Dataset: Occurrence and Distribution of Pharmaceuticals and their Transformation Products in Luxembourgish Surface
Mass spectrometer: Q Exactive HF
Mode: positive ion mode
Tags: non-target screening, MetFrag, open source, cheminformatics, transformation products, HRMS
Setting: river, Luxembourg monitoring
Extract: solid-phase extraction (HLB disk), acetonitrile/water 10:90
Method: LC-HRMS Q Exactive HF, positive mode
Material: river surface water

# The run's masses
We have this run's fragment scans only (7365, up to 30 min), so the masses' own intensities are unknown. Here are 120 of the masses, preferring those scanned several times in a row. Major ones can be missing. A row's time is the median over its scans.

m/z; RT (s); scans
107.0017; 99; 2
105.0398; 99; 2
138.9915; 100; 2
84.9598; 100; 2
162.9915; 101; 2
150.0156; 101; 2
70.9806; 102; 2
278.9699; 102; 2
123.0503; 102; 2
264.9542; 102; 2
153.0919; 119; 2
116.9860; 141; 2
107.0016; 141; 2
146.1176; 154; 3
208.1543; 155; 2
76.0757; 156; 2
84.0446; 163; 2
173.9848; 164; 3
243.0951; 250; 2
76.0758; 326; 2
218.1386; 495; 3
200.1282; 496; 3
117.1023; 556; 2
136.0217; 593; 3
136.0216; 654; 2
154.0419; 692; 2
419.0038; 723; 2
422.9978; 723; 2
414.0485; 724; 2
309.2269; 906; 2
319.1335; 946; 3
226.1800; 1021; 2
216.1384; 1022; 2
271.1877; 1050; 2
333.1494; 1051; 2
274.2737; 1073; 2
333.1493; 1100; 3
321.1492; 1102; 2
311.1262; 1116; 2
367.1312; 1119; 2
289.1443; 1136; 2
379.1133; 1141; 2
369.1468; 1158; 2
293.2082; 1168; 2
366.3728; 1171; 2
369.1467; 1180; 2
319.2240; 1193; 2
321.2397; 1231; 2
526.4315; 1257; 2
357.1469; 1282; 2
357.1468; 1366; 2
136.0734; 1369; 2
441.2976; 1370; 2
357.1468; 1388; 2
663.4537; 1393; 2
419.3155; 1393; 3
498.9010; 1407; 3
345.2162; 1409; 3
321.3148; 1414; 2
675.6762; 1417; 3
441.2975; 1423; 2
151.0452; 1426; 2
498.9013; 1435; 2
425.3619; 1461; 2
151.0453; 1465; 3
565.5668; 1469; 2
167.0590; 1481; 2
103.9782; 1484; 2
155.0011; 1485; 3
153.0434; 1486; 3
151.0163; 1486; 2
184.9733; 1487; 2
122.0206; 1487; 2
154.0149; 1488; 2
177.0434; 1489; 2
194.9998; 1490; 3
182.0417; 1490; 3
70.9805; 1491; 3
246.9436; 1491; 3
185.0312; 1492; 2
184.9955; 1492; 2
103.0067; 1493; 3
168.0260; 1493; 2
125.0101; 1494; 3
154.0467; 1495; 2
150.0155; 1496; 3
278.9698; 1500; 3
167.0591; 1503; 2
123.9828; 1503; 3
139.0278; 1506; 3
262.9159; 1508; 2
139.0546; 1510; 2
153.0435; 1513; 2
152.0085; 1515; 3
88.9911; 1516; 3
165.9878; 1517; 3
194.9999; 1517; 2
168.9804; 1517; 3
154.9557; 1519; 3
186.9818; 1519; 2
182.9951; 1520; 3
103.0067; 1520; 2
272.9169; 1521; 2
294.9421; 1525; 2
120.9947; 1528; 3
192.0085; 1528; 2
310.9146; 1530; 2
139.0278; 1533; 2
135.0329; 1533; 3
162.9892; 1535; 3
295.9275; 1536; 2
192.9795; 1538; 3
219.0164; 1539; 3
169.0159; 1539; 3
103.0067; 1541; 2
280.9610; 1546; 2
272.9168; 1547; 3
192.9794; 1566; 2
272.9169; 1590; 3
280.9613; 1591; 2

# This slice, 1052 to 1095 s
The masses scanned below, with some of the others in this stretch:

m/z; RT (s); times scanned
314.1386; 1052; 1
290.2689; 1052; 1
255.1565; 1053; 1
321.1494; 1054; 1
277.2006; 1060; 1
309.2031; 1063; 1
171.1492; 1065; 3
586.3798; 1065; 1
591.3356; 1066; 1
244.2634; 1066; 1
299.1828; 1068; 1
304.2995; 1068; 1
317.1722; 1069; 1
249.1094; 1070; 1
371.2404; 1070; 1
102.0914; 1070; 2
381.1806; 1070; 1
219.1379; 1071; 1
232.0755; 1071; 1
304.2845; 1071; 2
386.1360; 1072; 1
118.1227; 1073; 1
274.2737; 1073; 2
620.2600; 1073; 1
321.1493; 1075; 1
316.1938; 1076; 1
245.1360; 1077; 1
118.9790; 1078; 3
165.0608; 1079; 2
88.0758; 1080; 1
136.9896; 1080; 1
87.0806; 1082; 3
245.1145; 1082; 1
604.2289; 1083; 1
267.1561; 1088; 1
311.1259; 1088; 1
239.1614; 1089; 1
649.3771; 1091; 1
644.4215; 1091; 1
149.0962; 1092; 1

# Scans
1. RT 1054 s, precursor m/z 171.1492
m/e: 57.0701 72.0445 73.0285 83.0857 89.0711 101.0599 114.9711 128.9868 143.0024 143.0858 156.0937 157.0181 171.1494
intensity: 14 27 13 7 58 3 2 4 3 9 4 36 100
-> [M+H]+ of C9H18N2O; a weak lead is 3-Cyclohexyl-1,1-dimethylurea, CN(C)C(=O)NC1CCCCC1 or something close to it.
Assigned peaks: 57.0701 C4H9+ | 72.0445 C3H6NO+ (loss of C6H13N) | 83.0857 C6H11+ (loss of C3H8N2O) | 89.0711 C3H9N2O+ (loss of C6H10) | 171.1494 precursor
Ranked candidates for C9H18N2O [M+H]+: 3-Cyclohexyl-1,1-dimethylurea, CN(C)C(=O)NC1CCCCC1: 0.28 | not listed: 0.72

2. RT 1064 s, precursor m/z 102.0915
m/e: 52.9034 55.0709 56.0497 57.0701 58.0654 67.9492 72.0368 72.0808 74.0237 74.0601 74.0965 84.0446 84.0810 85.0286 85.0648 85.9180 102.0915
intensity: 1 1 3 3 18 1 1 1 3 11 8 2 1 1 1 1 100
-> The ion is C5H12NO+.
Assigned peaks: 56.0497 C3H6N+ (loss of C2H6O) | 57.0701 C4H9+ (loss of CH3NO) | 58.0654 C3H8N+ (loss of C2H4O) | 72.0808 C4H10N+ (loss of CH2O) | 74.0601 C3H8NO+ (loss of C2H4) | 74.0965 C4H12N+ (loss of CO) | 84.0810 C5H10N+ (loss of H2O) | 85.0648 C5H9O+ (loss of NH3) | 102.0915 precursor

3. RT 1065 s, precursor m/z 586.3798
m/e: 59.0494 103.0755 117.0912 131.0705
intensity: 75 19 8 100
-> Ion C27H56NO12+, likely [M+NH4]+ of C27H52O12; structure open.
Assigned peaks: 59.0494 C3H7O+ | 103.0755 C5H11O2+ | 117.0912 C6H13O2+ | 131.0705 C6H11O3+

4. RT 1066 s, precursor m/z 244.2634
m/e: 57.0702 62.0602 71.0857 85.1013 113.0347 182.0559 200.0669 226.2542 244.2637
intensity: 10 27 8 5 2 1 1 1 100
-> Ion C15H34NO+, likely [M+H]+ of C15H33NO; structure open.
Assigned peaks: 57.0702 C4H9+ | 62.0602 C2H8NO+ | 71.0857 C5H11+ | 85.1013 C6H13+ | 226.2542 C15H32N+ (loss of H2O) | 244.2637 precursor
Ranked candidates for C15H33NO [M+H]+: 2-(tridecan-2-ylamino)ethanol, CCCCCCCCCCCC(C)NCCO: 0.15 | not listed: 0.85

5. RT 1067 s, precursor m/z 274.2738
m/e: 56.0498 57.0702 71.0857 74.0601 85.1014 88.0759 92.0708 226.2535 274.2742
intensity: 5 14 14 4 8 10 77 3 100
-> Ion C16H36NO2+, likely [M+H]+ of C16H35NO2; structure open.
Assigned peaks: 56.0498 C3H6N+ | 57.0702 C4H9+ | 71.0857 C5H11+ | 74.0601 C3H8NO+ | 85.1014 C6H13+ | 88.0759 C4H10NO+ | 92.0708 C3H10NO2+ | 274.2742 precursor

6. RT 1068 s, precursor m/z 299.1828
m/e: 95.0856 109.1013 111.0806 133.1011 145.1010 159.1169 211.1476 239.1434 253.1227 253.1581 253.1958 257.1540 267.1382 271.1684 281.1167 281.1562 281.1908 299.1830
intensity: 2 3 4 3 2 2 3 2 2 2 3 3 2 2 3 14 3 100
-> Low-mass fragments fit 159.1169 C12H15+, 145.1010 C11H13+, 133.1011 C10H13+, 109.1013 C8H13+, 95.0856 C7H11+.

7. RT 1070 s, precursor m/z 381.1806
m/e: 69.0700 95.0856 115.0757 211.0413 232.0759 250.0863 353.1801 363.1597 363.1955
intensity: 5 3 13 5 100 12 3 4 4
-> Ion C22H25N2O4+, likely [M+NH4]+ of C22H21NO4; structure open.
Assigned peaks: 69.0700 C5H9+ | 115.0757 C6H11O2+ | 232.0759 C16H10NO+ | 250.0863 C16H12NO2+
Ranked candidates for C22H21NO4 [M+NH4]+: CCC(COC(=O)C(C#N)=C(c1ccccc1)c1ccccc1)CC(=O)O: 0.35 | N#CC(C(=O)OCCCCCC(=O)O)=C(c1ccccc1)c1ccccc1 (in silico): 0.13 | not listed: 0.52

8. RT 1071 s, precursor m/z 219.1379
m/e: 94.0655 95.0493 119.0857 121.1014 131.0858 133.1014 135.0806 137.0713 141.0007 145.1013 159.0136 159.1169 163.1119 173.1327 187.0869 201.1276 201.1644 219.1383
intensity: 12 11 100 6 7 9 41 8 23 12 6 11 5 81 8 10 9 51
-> The ion is C14H19O2+.
Assigned peaks: 95.0493 C6H7O+ | 119.0857 C9H11+ | 121.1014 C9H13+ (loss of C5H6O2) | 131.0858 C10H11+ (loss of C4H8O2) | 133.1014 C10H13+ (loss of C4H6O2) | 135.0806 C9H11O+ (loss of C5H8O) | 145.1013 C11H13+ (loss of C3H6O2) | 159.1169 C12H15+ (loss of C2H4O2) | 163.1119 C11H15O+ (loss of C3H4O) | 173.1327 C13H17+ (loss of CH2O2) | 201.1276 C14H17O+ (loss of H2O) | 219.1383 precursor

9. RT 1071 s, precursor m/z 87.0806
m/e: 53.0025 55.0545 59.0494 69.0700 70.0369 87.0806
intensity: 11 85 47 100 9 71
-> Ion C5H11O+, likely [M+H]+ of C5H10O; structure open. Likely class: Organooxygen compounds.
Assigned peaks: 55.0545 C4H7+ (loss of CH4O) | 59.0494 C3H7O+ (loss of C2H4) | 69.0700 C5H9+ (loss of H2O) | 87.0806 precursor
Ranked candidates for C5H10O [M+H]+: Pentanal, CCCCC=O: 0.37 | Isovaleraldehyde, CC(C)CC=O: 0.07 | 2-methylbutanal, CCC(C)C=O: 0.06 | 2-methyl-3-buten-2-ol, C=CC(C)(C)O: 0.05 | not listed: 0.45

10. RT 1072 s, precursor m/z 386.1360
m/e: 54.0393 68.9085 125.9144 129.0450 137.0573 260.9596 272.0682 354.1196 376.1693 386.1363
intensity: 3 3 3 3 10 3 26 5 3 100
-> Comes out with scan 7, and the two masses fit one molecule, C22H21NO4, as [M+NH4]+ there and [M+Na]+ here. The ion is then C22H21NNaO4+.
Assigned peaks: 137.0573 C6H10NaO2+ | 272.0682 C16H11NNaO2+ | 386.1363 precursor

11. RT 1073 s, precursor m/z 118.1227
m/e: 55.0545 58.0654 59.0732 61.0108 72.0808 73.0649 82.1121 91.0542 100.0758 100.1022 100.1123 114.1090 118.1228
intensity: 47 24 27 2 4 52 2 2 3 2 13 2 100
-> Ion C6H16NO+, likely [M+H]+ of C6H15NO; structure open.
Assigned peaks: 55.0545 C4H7+ | 58.0654 C3H8N+ (loss of C3H8O) | 72.0808 C4H10N+ (loss of C2H6O) | 73.0649 C4H9O+ (loss of C2H7N) | 100.1123 C6H14N+ (loss of H2O) | 118.1228 precursor
Ranked candidates for C6H15NO [M+H]+: 2-(Dimethylamino)-2-methylpropan-1-ol, CN(C)C(C)(C)CO: 0.10 | 4-(dimethylamino)butan-1-ol, CN(C)CCCCO: 0.08 | not listed: 0.82

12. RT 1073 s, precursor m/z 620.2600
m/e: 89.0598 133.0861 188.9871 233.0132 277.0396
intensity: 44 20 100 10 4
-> Low-mass fragments fit 133.0861 C6H13O3+, 89.0598 C4H9O2+. Formula candidates: C24H48NO13P2+ 0.23.

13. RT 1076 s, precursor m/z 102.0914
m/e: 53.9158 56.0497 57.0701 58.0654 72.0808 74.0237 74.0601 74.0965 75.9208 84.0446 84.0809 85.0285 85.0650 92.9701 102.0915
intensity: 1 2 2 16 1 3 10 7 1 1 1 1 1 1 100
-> The ion is C5H12NO+.
Assigned peaks: 56.0497 C3H6N+ (loss of C2H6O) | 57.0701 C4H9+ (loss of CH3NO) | 58.0654 C3H8N+ (loss of C2H4O) | 72.0808 C4H10N+ (loss of CH2O) | 74.0601 C3H8NO+ (loss of C2H4) | 74.0965 C4H12N+ (loss of CO) | 84.0809 C5H10N+ (loss of H2O) | 85.0650 C5H9O+ (loss of NH3) | 102.0915 precursor

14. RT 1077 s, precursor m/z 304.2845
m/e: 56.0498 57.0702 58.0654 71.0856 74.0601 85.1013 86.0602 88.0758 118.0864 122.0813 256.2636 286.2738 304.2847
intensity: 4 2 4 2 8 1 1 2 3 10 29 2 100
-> The ion is C17H38NO3+. Likely class: Organonitrogen compounds.
Assigned peaks: 56.0498 C3H6N+ | 57.0702 C4H9+ | 58.0654 C3H8N+ | 71.0856 C5H11+ | 74.0601 C3H8NO+ | 85.1013 C6H13+ | 86.0602 C4H8NO+ | 88.0758 C4H10NO+ | 118.0864 C5H12NO2+ | 122.0813 C4H12NO3+ | 256.2636 C16H34NO+ (loss of CH4O2) | 286.2738 C17H36NO2+ (loss of H2O) | 304.2847 precursor

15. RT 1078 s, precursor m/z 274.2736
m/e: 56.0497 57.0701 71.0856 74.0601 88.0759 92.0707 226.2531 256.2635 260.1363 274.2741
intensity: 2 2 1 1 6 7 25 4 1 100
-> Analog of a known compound (CCCCCCCCCCCCNC(C)(C)C(=O)O); mass difference +2.0157, +H2. Ion C16H36NO2+, neutral C16H35NO2. Likely change: two more hydrogens (a reduced form). The scaffold is a hypothesis.
Assigned peaks: 57.0701 C4H9+ | 71.0856 C5H11+ | 88.0759 C4H10NO+ | 226.2531 C15H32N+ (loss of CH4O2) | 256.2635 C16H34NO+ (loss of H2O) | 274.2741 precursor

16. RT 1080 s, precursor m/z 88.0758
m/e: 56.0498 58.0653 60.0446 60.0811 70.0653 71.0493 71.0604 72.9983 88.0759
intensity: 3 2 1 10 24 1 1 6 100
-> The ion is C4H10NO+.
Assigned peaks: 56.0498 C3H6N+ (loss of CH4O) | 58.0653 C3H8N+ (loss of CH2O) | 60.0811 C3H10N+ (loss of CO) | 70.0653 C4H8N+ (loss of H2O) | 71.0493 C4H7O+ (loss of NH3) | 88.0759 precursor

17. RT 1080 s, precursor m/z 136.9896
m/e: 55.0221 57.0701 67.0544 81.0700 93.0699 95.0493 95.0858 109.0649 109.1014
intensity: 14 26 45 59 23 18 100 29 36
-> Not annotated.

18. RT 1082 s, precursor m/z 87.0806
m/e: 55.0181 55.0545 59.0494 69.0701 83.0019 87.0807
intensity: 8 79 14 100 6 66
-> Ion C5H11O+, likely [M+H]+ of C5H10O; structure open.
Assigned peaks: 55.0545 C4H7+ (loss of CH4O) | 59.0494 C3H7O+ (loss of C2H4) | 69.0701 C5H9+ (loss of H2O) | 87.0807 precursor
Ranked candidates for C5H10O [M+H]+: Pentanal, CCCCC=O: 0.06 | 2-Pentanone, CCCC(C)=O: 0.05 | Isovaleraldehyde, CC(C)CC=O: 0.05 | not listed: 0.84

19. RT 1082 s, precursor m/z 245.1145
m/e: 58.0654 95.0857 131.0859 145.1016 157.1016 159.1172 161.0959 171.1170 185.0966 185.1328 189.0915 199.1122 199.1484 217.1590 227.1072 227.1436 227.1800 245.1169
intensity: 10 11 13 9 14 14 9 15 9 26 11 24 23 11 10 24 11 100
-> Ion formula probably C10H17N2O5+. This spectrum alone may not be enough to confirm it.

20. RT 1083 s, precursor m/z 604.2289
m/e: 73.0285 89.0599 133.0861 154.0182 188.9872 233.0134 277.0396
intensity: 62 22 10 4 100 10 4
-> Low-mass fragments fit 133.0861 C6H13O3+, 89.0599 C4H9O2+, 73.0285 C3H5O2+. Formula candidates: C25H44KNO11P+ 0.38.

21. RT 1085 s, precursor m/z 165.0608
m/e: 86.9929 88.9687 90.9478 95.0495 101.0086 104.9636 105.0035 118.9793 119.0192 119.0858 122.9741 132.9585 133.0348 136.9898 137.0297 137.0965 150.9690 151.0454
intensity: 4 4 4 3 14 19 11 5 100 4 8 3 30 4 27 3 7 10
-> Likely magnesium adduct ion: MgC4H13O5+.

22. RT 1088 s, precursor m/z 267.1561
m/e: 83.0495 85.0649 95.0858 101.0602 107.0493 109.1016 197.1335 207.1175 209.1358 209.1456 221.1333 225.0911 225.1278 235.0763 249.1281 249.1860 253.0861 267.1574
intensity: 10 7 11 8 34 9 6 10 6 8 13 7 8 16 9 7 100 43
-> Low-mass fragments fit 109.1016 C8H13+, 101.0602 C5H9O2+, 95.0858 C7H11+, 85.0649 C5H9O+, 83.0495 C5H7O+.

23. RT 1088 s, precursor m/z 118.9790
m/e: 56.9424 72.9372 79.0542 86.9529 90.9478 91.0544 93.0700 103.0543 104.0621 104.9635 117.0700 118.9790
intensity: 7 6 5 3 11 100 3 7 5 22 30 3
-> Precursor loses C2H4 to 90.9478.

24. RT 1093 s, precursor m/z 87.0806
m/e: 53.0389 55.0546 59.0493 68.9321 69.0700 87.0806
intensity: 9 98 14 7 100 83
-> Ion C5H11O+, likely [M+H]+ of C5H10O; structure open.
Assigned peaks: 53.0389 C4H5+ | 55.0546 C4H7+ (loss of CH4O) | 59.0493 C3H7O+ (loss of C2H4) | 69.0700 C5H9+ (loss of H2O) | 87.0806 precursor
Ranked candidates for C5H10O [M+H]+: Pentanal, CCCCC=O: 0.06 | 2-Pentanone, CCCC(C)=O: 0.05 | Isovaleraldehyde, CC(C)CC=O: 0.05 | not listed: 0.84

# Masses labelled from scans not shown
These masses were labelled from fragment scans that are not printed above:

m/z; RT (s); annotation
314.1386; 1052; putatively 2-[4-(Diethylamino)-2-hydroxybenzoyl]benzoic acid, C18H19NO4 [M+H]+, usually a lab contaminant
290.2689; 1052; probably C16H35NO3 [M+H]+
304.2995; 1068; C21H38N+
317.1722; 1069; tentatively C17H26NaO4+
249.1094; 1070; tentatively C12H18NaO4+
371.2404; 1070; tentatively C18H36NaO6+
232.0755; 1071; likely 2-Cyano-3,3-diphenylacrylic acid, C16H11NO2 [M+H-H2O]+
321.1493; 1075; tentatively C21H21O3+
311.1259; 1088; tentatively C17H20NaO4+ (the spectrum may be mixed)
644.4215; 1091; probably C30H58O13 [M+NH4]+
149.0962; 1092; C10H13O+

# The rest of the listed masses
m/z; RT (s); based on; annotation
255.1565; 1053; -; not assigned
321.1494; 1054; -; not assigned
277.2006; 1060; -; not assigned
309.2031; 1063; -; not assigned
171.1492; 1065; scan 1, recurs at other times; tentatively 3-Cyclohexyl-1,1-dimethylurea or an isomer, C9H18N2O [M+H]+ (perhaps background, or a peak's tail)
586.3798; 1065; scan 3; probably C27H52O12 [M+NH4]+
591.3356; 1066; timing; probably [M+Na]+ of the molecule that gives 586.3798 (C27H52O12)
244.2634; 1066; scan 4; probably C15H33NO [M+H]+
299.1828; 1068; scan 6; not assigned
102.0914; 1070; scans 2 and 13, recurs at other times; C5H12NO+ (perhaps background, or a peak's tail)
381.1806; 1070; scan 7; probably C22H21NO4 [M+NH4]+
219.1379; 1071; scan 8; C14H19O2+
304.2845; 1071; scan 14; C17H38NO3+
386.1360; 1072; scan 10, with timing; probably [M+Na]+ of the molecule that gives 381.1806 (C22H21NO4)
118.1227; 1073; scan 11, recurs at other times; probably C6H15NO [M+H]+ (perhaps background, or a peak's tail)
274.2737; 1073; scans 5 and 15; probably C16H35NO2 [M+H]+
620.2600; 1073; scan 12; not assigned
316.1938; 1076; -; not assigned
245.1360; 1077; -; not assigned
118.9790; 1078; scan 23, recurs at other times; not assigned (perhaps background, or a peak's tail)
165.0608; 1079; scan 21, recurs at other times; probably a magnesium adduct ion (perhaps background, or a peak's tail)
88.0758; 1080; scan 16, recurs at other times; C4H10NO+ (perhaps background, or a peak's tail)
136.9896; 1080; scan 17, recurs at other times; not assigned (perhaps background, or a peak's tail)
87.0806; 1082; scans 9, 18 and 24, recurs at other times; probably C5H10O [M+H]+ (perhaps background, or a peak's tail)
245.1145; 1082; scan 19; tentatively C10H17N2O5+
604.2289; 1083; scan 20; not assigned
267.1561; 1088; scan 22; not assigned
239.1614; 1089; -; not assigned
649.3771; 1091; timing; probably [M+Na]+ of the molecule that gives 644.4215 (C30H58O13)

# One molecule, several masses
- At 1065 s, 2 masses probably come from one molecule, C27H52O12: 586.3798 [M+NH4]+ and 591.3356 [M+Na]+.
- At 1070 s, 2 masses probably come from one molecule, C22H21NO4: 381.1806 [M+NH4]+ and 386.1360 [M+Na]+.
- At 1091 s, 2 masses probably come from one molecule, C30H58O13: 644.4215 [M+NH4]+ and 649.3771 [M+Na]+.